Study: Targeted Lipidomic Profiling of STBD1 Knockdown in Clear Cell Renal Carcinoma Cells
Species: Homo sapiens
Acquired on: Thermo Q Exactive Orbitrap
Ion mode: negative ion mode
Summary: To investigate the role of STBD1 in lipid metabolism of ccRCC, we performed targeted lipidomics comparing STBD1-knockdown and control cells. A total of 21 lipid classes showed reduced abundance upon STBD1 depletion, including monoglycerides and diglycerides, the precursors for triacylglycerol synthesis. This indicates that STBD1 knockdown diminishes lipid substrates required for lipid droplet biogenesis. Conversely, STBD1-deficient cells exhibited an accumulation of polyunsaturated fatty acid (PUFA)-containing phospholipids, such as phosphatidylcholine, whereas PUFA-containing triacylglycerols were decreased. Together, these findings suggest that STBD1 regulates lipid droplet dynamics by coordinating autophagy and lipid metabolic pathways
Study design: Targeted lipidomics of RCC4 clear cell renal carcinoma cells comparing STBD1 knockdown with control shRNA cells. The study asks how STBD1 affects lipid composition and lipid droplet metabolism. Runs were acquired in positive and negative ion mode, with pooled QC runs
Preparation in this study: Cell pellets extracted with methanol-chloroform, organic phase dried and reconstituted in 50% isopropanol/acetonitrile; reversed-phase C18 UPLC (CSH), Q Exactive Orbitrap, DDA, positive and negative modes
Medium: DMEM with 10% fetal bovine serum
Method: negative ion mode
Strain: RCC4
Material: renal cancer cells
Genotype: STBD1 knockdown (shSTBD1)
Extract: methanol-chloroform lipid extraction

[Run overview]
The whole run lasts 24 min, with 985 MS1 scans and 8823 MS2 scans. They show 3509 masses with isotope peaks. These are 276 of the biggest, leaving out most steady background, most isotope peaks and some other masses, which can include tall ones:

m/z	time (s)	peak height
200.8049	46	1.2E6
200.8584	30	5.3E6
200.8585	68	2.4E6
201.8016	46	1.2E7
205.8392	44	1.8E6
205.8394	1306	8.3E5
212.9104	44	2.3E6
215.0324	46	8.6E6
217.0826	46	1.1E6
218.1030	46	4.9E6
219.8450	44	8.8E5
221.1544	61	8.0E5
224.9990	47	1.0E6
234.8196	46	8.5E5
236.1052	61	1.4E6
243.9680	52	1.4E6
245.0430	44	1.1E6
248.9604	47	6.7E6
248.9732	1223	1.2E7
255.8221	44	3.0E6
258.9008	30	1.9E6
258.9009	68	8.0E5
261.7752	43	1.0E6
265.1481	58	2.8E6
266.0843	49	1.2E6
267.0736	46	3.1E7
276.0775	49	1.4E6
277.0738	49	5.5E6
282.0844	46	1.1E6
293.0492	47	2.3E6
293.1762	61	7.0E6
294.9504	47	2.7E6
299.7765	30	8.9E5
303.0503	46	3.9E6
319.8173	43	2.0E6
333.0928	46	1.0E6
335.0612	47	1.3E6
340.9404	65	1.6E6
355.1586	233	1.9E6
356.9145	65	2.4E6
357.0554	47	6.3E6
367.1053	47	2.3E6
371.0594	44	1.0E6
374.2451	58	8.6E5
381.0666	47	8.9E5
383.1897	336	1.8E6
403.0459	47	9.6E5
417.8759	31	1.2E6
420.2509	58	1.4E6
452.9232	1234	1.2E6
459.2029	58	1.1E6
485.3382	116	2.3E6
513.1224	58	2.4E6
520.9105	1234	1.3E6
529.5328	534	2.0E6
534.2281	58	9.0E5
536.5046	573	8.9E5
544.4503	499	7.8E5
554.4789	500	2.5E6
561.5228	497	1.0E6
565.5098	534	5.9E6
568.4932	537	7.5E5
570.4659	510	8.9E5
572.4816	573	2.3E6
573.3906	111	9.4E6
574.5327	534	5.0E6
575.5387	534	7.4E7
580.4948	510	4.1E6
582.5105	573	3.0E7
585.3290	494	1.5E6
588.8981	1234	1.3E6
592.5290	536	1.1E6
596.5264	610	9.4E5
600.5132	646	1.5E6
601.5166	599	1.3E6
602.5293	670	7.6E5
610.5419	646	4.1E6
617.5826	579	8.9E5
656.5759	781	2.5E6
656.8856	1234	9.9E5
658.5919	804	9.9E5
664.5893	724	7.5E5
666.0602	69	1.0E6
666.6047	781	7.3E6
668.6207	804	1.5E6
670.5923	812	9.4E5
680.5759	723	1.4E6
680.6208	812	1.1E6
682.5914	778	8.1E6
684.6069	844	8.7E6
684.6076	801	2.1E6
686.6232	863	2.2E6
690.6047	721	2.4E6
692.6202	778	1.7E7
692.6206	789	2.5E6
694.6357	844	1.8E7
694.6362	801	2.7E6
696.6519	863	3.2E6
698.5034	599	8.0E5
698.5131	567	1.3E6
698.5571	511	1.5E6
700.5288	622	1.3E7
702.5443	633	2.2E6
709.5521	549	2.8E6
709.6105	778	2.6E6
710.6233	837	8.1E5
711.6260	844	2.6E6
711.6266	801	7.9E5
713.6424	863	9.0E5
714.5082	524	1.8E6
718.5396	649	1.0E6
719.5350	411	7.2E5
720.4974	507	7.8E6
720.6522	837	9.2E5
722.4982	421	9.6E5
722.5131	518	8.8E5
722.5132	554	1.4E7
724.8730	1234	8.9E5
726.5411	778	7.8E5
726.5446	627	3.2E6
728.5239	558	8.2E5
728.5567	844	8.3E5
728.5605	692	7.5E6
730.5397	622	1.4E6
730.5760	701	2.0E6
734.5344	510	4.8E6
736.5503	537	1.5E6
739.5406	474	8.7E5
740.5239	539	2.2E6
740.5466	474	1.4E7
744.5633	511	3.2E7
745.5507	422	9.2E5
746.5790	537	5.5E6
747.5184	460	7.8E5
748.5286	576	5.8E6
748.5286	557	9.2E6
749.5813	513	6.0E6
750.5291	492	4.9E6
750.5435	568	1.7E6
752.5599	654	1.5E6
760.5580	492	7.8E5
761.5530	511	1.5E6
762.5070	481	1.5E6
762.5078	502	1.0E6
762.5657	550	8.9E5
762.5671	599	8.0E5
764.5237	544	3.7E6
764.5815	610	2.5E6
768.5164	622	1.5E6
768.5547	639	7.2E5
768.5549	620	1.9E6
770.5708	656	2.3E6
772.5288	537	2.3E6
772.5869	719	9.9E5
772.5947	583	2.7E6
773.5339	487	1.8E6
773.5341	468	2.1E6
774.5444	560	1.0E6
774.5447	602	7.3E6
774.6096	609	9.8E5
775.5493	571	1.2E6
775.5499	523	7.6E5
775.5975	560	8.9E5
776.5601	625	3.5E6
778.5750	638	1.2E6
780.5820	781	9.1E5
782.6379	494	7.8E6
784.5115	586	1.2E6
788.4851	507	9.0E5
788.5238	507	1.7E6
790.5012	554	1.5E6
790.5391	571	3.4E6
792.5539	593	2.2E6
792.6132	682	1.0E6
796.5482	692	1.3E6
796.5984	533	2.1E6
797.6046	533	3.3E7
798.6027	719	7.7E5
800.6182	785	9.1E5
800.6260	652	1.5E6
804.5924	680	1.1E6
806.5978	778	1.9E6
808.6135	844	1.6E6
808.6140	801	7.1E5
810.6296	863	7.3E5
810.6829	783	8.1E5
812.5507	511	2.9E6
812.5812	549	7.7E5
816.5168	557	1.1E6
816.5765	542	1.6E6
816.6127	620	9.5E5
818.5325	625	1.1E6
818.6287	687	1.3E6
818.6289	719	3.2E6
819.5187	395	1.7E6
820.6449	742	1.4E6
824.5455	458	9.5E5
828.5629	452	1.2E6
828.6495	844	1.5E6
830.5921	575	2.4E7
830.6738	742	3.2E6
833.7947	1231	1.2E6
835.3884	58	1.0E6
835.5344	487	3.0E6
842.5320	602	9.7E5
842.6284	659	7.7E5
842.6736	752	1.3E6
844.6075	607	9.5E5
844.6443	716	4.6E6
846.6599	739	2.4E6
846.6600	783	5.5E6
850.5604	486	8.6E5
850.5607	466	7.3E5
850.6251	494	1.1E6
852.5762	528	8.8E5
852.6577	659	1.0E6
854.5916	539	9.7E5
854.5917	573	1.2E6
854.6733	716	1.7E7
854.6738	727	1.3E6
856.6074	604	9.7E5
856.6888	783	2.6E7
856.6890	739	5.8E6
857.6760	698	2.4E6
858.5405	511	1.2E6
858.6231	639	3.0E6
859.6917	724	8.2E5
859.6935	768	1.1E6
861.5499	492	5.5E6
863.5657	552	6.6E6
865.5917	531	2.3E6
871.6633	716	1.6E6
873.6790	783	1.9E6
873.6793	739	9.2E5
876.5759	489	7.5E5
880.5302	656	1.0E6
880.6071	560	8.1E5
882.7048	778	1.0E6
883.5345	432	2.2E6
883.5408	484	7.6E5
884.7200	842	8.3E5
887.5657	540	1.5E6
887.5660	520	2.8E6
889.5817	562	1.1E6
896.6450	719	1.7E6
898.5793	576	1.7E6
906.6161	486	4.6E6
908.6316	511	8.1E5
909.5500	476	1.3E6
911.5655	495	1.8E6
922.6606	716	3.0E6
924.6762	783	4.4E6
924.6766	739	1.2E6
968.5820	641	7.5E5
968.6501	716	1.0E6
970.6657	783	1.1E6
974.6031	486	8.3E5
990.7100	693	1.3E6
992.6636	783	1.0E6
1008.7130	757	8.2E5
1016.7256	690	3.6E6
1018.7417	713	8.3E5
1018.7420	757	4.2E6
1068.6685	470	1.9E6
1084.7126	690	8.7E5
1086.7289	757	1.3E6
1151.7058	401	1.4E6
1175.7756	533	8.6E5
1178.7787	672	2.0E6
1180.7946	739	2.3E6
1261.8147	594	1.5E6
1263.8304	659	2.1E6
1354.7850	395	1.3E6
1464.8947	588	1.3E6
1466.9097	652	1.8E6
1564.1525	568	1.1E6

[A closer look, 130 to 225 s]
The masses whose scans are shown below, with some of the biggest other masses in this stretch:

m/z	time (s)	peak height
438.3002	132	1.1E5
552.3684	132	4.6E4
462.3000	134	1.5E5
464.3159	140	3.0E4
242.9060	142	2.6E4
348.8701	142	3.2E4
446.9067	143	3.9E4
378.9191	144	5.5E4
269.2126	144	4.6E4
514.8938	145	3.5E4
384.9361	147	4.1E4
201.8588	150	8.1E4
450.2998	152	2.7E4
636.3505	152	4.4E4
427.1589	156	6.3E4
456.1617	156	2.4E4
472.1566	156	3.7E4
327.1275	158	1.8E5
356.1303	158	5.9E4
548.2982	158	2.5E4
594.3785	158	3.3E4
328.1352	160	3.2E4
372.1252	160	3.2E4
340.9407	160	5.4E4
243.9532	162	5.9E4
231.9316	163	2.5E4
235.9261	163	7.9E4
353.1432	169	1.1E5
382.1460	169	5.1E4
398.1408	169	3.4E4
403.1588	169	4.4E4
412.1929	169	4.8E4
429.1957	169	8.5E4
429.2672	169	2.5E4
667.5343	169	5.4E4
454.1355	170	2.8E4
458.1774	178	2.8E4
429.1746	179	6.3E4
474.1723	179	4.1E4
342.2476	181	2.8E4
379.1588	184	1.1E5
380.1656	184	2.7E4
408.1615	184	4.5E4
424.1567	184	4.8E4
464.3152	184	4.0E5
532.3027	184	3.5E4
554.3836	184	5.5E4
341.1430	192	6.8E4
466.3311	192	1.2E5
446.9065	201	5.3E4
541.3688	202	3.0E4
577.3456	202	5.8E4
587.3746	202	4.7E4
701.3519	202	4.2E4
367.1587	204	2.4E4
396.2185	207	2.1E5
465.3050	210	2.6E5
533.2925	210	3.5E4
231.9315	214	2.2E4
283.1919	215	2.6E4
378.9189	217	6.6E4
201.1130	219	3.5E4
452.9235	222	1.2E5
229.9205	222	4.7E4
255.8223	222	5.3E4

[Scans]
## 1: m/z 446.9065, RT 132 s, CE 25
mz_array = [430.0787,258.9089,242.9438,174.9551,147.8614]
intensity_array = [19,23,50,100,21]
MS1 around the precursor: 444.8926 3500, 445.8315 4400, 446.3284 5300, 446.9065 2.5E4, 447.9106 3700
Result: Reads as inorganic or metal-containing ion.

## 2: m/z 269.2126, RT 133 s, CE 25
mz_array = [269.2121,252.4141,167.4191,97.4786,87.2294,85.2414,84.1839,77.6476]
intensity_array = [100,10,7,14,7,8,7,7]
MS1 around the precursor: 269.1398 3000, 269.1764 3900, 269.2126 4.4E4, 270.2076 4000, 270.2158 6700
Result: The ion is C16H29O3-. A better scan would help confirm this.

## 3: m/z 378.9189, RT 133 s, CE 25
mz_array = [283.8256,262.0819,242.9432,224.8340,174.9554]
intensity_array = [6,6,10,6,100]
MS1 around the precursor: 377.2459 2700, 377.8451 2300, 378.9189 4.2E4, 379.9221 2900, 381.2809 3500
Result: Reads as inorganic or metal-containing ion.

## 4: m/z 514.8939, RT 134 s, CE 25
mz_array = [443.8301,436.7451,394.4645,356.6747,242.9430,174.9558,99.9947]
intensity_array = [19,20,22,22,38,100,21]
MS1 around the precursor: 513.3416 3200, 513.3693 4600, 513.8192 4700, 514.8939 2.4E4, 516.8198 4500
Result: Reads as inorganic or metal-containing ion.

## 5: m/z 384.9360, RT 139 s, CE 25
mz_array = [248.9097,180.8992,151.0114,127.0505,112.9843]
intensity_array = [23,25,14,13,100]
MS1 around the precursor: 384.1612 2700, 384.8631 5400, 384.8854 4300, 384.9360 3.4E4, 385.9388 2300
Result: Reads as inorganic or metal-containing ion.

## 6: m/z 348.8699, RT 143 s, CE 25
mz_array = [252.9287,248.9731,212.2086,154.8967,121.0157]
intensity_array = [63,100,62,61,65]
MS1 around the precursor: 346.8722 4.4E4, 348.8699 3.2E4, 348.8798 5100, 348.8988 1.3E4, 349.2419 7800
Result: Reads as inorganic or metal-containing ion.

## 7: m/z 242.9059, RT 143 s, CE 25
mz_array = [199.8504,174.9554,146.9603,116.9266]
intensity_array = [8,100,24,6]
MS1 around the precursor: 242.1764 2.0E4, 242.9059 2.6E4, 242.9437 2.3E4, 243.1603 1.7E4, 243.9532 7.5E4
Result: Reads as inorganic or metal-containing ion. The spectrum may be mixed.

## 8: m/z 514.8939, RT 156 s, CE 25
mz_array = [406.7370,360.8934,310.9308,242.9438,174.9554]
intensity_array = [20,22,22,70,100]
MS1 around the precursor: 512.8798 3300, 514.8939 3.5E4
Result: Reads as inorganic or metal-containing ion.

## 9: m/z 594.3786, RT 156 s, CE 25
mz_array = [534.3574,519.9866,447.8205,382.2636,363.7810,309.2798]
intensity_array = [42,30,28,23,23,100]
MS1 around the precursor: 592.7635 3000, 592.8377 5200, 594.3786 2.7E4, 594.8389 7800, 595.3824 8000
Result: [M+HCOO]- of LPC 20:1, C28H56NO7P (rule-based lipid annotation).
Peak formulas, by exact mass: 534.3574 = C27H53NO7P- loss of C2H4O2; 382.2636 = C22H39O3P-•; 309.2798 = C20H37O2-

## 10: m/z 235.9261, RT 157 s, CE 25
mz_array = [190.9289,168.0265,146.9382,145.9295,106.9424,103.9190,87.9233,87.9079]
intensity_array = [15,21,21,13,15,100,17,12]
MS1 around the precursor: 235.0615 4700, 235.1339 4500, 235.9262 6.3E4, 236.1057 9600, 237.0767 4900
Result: Reads as inorganic or metal-containing ion.

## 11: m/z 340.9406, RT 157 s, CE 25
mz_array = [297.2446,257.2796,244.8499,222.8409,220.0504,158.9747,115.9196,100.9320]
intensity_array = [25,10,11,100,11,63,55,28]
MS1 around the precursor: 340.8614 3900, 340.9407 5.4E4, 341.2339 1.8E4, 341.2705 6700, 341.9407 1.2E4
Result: Reads as inorganic or metal-containing ion.

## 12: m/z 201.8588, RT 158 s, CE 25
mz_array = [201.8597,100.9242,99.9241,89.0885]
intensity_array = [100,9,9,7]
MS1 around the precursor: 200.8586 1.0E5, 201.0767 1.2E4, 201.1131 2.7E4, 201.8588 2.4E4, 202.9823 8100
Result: Reads as inorganic or metal-containing ion. A better scan would help confirm this.

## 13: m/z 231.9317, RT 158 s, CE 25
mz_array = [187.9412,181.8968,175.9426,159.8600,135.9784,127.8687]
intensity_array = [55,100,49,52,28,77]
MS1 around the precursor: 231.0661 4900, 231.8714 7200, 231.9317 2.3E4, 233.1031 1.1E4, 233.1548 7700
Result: Reads as inorganic or metal-containing ion.

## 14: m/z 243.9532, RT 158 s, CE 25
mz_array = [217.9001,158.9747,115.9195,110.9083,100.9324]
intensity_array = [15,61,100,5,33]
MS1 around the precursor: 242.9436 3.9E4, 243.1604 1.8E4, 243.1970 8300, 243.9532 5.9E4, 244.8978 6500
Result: Reads as inorganic or metal-containing ion.

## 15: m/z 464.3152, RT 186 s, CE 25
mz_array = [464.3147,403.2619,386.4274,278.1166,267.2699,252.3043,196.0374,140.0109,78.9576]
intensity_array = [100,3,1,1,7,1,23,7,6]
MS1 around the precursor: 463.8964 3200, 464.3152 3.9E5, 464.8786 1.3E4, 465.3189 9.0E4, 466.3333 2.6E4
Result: The ion is C23H47NO6P-.
Peak formulas, by exact mass: 464.3147 = C23H47NO6P- (precursor); 403.2619 = C21H40O5P- loss of C2H7NO; 278.1166 = C11H21NO5P-; 267.2699 = C18H35O-; 196.0374 = C5H11NO5P-; 140.0109 = C2H7NO4P-

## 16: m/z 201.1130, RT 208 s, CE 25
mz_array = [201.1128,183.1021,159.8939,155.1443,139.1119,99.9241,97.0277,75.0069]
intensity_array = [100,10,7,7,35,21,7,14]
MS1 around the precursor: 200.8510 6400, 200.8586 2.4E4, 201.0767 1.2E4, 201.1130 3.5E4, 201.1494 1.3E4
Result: Tentative composition C10H17O4-. A better scan would help confirm this. The spectrum may be mixed.

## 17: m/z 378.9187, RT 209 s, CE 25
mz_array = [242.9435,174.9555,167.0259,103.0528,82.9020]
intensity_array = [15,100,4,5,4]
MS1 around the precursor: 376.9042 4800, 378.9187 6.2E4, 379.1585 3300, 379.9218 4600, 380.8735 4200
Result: Reads as inorganic or metal-containing ion.

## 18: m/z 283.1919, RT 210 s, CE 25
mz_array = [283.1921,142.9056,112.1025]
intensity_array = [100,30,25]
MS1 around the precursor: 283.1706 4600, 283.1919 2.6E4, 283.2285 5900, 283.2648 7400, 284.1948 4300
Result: Tentative composition C16H27O4-. A better scan would help confirm this.

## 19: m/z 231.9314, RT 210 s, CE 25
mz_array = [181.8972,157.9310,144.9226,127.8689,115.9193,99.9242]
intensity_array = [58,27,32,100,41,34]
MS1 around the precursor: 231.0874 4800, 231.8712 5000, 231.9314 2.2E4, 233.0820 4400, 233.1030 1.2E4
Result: Reads as inorganic or metal-containing ion.

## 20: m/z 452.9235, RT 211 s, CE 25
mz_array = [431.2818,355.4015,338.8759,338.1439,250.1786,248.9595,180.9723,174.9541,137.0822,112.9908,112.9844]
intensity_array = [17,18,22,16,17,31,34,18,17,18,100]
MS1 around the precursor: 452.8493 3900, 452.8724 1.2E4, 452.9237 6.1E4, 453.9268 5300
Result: Reads as inorganic or metal-containing ion.

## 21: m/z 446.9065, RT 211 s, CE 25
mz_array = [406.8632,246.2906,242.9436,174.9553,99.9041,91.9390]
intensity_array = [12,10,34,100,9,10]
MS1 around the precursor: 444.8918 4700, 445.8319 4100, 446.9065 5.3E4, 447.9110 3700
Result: Reads as inorganic or metal-containing ion.

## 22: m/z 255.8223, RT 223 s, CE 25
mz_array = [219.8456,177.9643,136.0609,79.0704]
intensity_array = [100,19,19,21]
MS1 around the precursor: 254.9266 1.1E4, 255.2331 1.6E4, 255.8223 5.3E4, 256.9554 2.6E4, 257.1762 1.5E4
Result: Reads as inorganic or metal-containing ion.

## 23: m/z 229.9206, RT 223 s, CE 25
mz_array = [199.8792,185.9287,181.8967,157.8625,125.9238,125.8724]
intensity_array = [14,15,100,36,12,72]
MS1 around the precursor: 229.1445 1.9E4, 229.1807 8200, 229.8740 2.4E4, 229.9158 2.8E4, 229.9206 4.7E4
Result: Reads as inorganic or metal-containing ion. The spectrum may be mixed.

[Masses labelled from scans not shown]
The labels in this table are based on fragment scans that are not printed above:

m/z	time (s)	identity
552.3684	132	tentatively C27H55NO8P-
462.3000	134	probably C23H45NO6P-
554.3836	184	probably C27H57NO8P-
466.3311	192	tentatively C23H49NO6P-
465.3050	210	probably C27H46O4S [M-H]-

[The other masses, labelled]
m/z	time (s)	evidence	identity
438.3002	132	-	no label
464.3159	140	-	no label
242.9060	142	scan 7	probably an inorganic or metal-containing ion
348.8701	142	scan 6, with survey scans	probably an isotope peak of 346.8723
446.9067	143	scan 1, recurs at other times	probably an inorganic or metal-containing ion (perhaps background, or a peak's tail)
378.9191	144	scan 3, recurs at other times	probably an inorganic or metal-containing ion (perhaps background, or a peak's tail)
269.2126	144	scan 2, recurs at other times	probably C16H29O3- (perhaps background, or a peak's tail)
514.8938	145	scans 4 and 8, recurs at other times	probably an inorganic or metal-containing ion (perhaps background, or a peak's tail)
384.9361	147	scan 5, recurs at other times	probably an inorganic or metal-containing ion (perhaps background, or a peak's tail)
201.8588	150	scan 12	probably an inorganic or metal-containing ion
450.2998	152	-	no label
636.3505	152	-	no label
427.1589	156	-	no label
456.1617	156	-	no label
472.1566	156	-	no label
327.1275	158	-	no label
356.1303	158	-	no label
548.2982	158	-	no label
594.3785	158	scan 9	LPC 20:1, C28H56NO7P [M+HCOO]-
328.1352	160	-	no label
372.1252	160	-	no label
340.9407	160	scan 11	probably an inorganic or metal-containing ion
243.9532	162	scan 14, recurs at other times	probably an inorganic or metal-containing ion (perhaps background, or a peak's tail)
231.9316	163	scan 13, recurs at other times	probably an inorganic or metal-containing ion (perhaps background, or a peak's tail)
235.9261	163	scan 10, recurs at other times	probably an inorganic or metal-containing ion (perhaps background, or a peak's tail)
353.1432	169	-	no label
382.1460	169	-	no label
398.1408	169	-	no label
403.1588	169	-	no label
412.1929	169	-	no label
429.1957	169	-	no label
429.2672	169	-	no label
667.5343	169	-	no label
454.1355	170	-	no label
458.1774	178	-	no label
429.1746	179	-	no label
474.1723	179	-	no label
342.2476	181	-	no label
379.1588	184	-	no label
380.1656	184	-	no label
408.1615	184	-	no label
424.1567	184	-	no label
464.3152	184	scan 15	C23H47NO6P-
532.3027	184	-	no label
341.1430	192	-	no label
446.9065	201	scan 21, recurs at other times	probably an inorganic or metal-containing ion (perhaps background, or a peak's tail)
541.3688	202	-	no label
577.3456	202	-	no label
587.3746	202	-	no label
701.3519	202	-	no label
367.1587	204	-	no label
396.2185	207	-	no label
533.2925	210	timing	probably [M-H+HCOONa]- of the molecule that gives 465.3050 (C27H46O4S)
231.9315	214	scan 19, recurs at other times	probably an inorganic or metal-containing ion (perhaps background, or a peak's tail)
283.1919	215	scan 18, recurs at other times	tentatively C16H27O4- (perhaps background, or a peak's tail)
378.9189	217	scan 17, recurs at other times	probably an inorganic or metal-containing ion (perhaps background, or a peak's tail)
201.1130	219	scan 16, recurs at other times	tentatively C10H17O4- (the spectrum may be mixed) (perhaps background, or a peak's tail)
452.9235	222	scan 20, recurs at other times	probably an inorganic or metal-containing ion (perhaps background, or a peak's tail)
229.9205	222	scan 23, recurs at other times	probably an inorganic or metal-containing ion (perhaps background, or a peak's tail)
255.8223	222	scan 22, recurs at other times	probably an inorganic or metal-containing ion (perhaps background, or a peak's tail)

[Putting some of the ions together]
- At 210 s, 2 masses probably come from one molecule, C27H46O4S: 465.3050 [M-H]- and 533.2925 [M-H+HCOONa]-.